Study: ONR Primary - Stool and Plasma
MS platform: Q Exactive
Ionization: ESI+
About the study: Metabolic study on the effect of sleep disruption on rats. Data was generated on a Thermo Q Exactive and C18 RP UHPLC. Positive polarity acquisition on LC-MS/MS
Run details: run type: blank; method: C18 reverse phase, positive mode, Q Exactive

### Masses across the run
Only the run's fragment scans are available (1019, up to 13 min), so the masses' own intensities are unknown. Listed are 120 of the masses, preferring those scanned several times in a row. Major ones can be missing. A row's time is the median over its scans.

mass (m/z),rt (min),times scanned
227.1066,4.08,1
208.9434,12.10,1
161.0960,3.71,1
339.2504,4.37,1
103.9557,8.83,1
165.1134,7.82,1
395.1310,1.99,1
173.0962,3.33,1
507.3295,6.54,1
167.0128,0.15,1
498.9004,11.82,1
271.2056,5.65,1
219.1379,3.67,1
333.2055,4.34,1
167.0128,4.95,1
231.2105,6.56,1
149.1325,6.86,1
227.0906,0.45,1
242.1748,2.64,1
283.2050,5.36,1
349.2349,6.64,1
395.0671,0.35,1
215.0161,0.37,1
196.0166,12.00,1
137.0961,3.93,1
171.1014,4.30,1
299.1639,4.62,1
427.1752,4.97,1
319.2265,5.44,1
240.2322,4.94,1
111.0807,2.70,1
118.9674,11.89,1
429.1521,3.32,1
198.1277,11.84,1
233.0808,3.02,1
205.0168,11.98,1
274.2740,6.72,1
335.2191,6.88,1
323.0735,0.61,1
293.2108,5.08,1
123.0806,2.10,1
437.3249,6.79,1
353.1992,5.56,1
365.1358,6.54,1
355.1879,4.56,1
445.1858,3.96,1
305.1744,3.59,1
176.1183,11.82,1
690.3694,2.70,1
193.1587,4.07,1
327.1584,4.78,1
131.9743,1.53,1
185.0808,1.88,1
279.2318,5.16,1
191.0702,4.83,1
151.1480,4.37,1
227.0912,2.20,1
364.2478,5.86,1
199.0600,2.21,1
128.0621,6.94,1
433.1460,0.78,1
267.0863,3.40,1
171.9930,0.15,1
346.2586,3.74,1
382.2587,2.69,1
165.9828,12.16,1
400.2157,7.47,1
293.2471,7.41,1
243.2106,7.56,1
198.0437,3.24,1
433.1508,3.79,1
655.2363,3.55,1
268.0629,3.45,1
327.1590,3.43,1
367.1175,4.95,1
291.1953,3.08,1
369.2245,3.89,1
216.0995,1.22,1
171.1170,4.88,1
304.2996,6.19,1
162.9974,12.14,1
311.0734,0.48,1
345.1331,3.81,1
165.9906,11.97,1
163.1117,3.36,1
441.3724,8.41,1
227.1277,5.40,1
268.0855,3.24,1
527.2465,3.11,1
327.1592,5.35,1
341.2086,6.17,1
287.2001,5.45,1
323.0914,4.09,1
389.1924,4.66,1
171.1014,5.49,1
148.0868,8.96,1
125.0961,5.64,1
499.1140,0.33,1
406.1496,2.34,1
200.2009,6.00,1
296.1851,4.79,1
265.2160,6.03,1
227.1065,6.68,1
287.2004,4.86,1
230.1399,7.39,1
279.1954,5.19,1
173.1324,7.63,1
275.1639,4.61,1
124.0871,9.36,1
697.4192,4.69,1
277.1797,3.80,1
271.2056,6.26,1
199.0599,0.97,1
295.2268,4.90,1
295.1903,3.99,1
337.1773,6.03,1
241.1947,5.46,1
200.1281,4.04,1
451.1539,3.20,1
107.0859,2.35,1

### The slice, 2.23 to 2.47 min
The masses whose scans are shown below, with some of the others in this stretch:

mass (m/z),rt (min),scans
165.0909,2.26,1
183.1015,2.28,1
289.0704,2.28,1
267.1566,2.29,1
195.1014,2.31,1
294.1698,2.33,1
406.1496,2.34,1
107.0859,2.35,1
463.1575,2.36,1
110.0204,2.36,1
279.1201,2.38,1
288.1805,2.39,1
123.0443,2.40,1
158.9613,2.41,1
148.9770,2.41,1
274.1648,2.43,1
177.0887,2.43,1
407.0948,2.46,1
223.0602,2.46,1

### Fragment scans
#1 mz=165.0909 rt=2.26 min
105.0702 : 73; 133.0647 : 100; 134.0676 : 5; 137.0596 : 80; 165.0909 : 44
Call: Composition C10H13O2+; not identified further. (p = 1.00).
Annotated peaks:
  165.0909 precursor
  137.0596 C8H9O2+ (C2H4 lost)
  133.0647 C9H9O+ (CH4O lost)
  105.0702 C8H9+ (C2H4O2 lost)

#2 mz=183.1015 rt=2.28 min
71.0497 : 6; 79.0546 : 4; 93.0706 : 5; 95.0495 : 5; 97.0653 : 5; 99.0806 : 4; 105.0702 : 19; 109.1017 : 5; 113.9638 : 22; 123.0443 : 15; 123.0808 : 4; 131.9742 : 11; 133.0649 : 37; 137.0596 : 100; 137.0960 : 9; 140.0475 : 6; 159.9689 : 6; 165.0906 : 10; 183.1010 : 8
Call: Composition C10H15O3+; not identified further. (p = 1.00).
Annotated peaks:
  183.1010 precursor
  165.0906 C10H13O2+ (H2O lost)
  137.0960 C9H13O+ (CH2O2 lost)
  137.0596 C8H9O2+ (C2H6O lost)
  133.0649 C9H9O+
  123.0808 C8H11O+ (C2H4O2 lost)
  123.0443 C7H7O2+ (C3H8O lost)
  109.1017 C8H13+ (C2H2O3 lost)
  105.0702 C8H9+ (C2H6O3 lost)
  99.0806 C6H11O+ (C4H4O2 lost)
  97.0653 C6H9O+ (C4H6O2 lost)
  95.0495 C6H7O+ (C4H8O2 lost)
  93.0706 C7H9+ (C3H6O3 lost)
  79.0546 C6H7+
  71.0497 C4H7O+

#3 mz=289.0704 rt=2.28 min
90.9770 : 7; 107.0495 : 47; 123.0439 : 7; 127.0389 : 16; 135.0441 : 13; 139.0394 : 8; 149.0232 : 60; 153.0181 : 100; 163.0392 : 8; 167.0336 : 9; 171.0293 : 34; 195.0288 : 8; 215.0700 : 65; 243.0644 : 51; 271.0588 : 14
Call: Neutral formula C15H12O6 ([M+H]+); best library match Dihydrokaempferol, SMILES O=C1c2c(O)cc(O)cc2OC(c2ccc(O)cc2)C1O. A positional isomer or stereoisomer could give the same spectrum.
Annotated peaks:
  215.0700 C13H11O3+ (C2H2O3 lost)
  195.0288 C9H7O5+ (piece *C1Oc2cc(O)cc(O)c2C(=O)C1O)
  167.0336 C8H7O4+
  163.0392 C9H7O3+
  153.0181 C7H5O4+
  149.0232 C8H5O3+
  139.0394 C7H7O3+
  135.0441 C8H7O2+
  127.0389 C6H7O3+
  123.0439 C7H7O2+
  107.0495 C7H7O+

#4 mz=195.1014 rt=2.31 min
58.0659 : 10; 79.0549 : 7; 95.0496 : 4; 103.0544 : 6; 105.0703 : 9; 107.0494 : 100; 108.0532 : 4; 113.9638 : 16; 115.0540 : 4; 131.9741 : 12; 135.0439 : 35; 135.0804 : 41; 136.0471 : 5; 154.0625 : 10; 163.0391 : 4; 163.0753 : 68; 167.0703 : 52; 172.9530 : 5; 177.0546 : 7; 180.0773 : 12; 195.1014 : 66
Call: Ion C11H15O3+, likely [M+H]+ of C11H14O3; structure open. (p = 0.71).
Ranked candidates for C11H14O3 [M+H]+:
  2,6-Dimethoxy-4-(1-propenyl)phenol, CC=Cc1cc(OC)c(O)c(OC)c1 (0.46)
  COc1cc2c(c(OC)c1O)CCC2 (0.07)
  2,4-dimethoxy-6-[(E)-prop-1-enyl]phenol, CC=Cc1cc(OC)cc(OC)c1O (0.03)
  other (0.44)
Annotated peaks:
  195.1014 precursor
  167.0703 C9H11O3+ (C2H4 lost)
  163.0753 C10H11O2+ (CH4O lost)
  154.0625 C8H10O3+•
  135.0804 C9H11O+ (C2H4O2 lost)
  135.0439 C8H7O2+ (C3H8O lost)
  115.0540 C9H7+
  107.0494 C7H7O+ (C4H8O2 lost)
  105.0703 C8H9+ (C3H6O3 lost)
  103.0544 C8H7+ (C3H8O3 lost)
  95.0496 C6H7O+
  79.0549 C6H7+

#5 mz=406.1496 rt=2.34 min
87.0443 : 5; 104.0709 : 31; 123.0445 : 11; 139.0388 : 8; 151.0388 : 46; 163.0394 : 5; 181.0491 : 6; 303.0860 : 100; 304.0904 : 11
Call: Ion C20H24NO8+, likely [M+H]+ of C20H23NO8; structure open. (p = 0.95).
Ranked candidates for C20H23NO8 [M+H]+:
  O=C(O)CCCNCc1c(O)cc(O)c2c1OC(c1ccc(O)c(O)c1)C(O)C2 (in silico) (0.20)
  other (0.80)
Annotated peaks:
  303.0860 C16H15O6+
  181.0491 C9H9O4+
  163.0394 C9H7O3+
  151.0388 C8H7O3+
  139.0388 C7H7O3+
  123.0445 C7H7O2+
  104.0709 C4H10NO2+
  87.0443 C4H7O2+

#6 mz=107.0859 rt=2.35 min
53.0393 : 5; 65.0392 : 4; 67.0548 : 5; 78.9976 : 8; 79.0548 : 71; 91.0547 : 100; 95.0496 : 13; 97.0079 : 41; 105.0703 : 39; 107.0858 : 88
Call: Composition C8H11+; not identified further. (p = 1.00).
Ranked candidates for C8H12O [M+H-H2O]+:
  2,5-dimethylcyclohexa-2,4-dien-1-ol, CC1=CC=C(C)C(O)C1 (0.07)
  1,5-dimethylcyclohexa-2,4-dien-1-ol, CC1=CC=CC(C)(O)C1 (0.06)
  1,4-dimethylcyclohexa-2,4-dien-1-ol, CC1=CCC(C)(O)C=C1 (0.05)
  other (0.82)
Annotated peaks:
  107.0858 precursor
  91.0547 C7H7+ (CH4 lost)
  79.0548 C6H7+ (C2H4 lost)
  67.0548 C5H7+ (C3H4 lost)
  65.0392 C5H5+ (C3H6 lost)
  53.0393 C4H5+ (C4H6 lost)

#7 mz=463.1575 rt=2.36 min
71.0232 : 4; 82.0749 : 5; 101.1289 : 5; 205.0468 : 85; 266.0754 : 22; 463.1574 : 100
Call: [M+Na]+ of C21H28O10; best candidate, uncertain: COc1cc(C(O)C(CO)Oc2c(OC)cc(C(O)C(O)CO)cc2OC)ccc1O. This scan alone may not settle the call. (p = 0.55).
Ranked candidates for C21H28O10 [M+Na]+:
  COc1cc(C(O)C(CO)Oc2c(OC)cc(C(O)C(O)CO)cc2OC)ccc1O (0.55)
  other (0.45)
Annotated peaks:
  463.1574 precursor
  205.0468 C9H10NaO4+

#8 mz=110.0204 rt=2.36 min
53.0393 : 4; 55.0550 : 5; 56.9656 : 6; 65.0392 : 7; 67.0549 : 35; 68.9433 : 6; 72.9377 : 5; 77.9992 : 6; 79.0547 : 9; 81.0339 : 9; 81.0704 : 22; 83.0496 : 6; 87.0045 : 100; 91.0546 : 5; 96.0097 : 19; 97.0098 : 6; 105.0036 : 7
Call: Likely inorganic or metal-containing ion. This scan alone may not settle the call. (p = 0.89)

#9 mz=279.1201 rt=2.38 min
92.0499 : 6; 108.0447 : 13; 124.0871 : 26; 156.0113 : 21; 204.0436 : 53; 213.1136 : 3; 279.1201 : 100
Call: Composition C13H20NaO5+; not identified further. Another ion of the same compound would help confirm this.

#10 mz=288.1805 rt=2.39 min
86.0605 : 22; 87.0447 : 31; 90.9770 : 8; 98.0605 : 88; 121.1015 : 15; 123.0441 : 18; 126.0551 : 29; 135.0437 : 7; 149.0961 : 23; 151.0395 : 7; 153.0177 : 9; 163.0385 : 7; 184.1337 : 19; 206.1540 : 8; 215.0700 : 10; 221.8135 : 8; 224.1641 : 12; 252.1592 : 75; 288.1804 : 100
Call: Ion C14H26NO5+, likely [M+H]+ of C14H25NO5; structure open. (p = 0.84).
Annotated peaks:
  288.1804 precursor
  252.1592 C14H22NO3+ (2 H2O lost)
  224.1641 C13H22NO2+ (CH2O2 + H2O lost)
  206.1540 C13H20NO+
  184.1337 C10H18NO2+
  153.0177 C7H5O4+
  151.0395 C8H7O3+
  149.0961 C10H13O+
  135.0437 C8H7O2+
  126.0551 C6H8NO2+
  123.0441 C7H7O2+
  121.1015 C9H13+
  98.0605 C5H8NO+
  87.0447 C4H7O2+
  86.0605 C4H8NO+

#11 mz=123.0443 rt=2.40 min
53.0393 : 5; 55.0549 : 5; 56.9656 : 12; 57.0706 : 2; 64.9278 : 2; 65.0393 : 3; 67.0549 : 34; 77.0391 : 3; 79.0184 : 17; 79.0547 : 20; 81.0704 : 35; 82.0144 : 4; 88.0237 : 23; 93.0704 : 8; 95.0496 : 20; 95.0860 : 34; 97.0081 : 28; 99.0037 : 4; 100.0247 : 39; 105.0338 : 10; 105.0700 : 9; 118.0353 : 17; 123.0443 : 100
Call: Composition C7H7O2+; not identified further.

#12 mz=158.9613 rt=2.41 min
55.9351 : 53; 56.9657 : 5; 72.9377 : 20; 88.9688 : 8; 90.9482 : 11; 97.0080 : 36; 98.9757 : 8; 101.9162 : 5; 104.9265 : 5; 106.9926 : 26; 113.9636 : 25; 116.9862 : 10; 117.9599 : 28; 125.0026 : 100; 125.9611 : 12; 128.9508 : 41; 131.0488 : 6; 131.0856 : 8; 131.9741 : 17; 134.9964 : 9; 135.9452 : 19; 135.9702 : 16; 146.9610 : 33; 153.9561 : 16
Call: Likely salt cluster ion. (p = 0.80)

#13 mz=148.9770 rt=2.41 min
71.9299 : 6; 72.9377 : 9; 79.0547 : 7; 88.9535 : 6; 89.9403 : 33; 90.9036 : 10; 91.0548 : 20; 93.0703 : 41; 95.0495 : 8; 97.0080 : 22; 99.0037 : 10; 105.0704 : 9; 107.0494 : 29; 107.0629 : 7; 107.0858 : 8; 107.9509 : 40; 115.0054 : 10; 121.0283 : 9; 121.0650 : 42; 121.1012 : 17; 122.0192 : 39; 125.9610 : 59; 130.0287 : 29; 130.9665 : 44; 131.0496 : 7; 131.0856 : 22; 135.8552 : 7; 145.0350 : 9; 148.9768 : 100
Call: Likely iron adduct ion: FeC2H7NO3+. (p = 0.97)

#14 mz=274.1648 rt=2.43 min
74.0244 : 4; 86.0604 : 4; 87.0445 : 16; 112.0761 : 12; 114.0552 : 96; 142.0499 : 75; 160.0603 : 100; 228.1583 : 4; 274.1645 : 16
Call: Ion C13H24NO5+, likely [M+H]+ of C13H23NO5; structure open. (p = 0.99). Class: Carboxylic acids and derivatives.
Ranked candidates for C13H23NO5 [M+H]+:
  CCCCCC(=O)CC(NCCCC(=O)O)C(=O)O (in silico) (0.21)
  other (0.79)
Annotated peaks:
  274.1645 precursor
  160.0603 C6H10NO4+
  142.0499 C6H8NO3+
  114.0552 C5H8NO2+
  112.0761 C6H10NO+
  87.0445 C4H7O2+
  86.0604 C4H8NO+
  74.0244 C2H4NO2+

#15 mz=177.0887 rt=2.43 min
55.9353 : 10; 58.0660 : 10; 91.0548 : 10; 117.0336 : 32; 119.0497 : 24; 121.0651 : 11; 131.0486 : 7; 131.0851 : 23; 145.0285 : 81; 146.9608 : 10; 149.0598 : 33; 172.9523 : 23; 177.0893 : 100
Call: Ion formula probably C9H14NaO2+. Another ion of the same compound would help confirm this.

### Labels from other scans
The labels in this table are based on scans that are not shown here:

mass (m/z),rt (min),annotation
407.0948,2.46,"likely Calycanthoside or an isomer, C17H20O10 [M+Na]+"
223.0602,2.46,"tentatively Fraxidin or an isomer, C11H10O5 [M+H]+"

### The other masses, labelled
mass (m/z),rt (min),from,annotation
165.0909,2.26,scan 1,C10H13O2+
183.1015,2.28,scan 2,C10H15O3+
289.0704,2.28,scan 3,"putatively Dihydrokaempferol, C15H12O6 [M+H]+"
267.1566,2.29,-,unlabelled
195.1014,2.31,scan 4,probably C11H14O3 [M+H]+
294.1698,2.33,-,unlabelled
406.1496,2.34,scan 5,probably C20H23NO8 [M+H]+
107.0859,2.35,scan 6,C8H11+
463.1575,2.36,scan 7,"tentatively COc1cc(C(O)C(CO)Oc2c(OC)cc(C(O)C(O)CO)cc2OC)ccc1O, C21H28O10 [M+Na]+"
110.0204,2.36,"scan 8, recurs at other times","probably an inorganic or metal-containing ion (perhaps background, or a peak's tail)"
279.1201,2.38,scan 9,probably C13H20NaO5+
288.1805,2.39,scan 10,probably C14H25NO5 [M+H]+
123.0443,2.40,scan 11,probably C7H7O2+
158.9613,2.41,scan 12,probably a salt cluster ion
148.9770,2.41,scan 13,probably an iron adduct ion
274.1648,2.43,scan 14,probably C13H23NO5 [M+H]+
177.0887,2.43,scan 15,tentatively C9H14NaO2+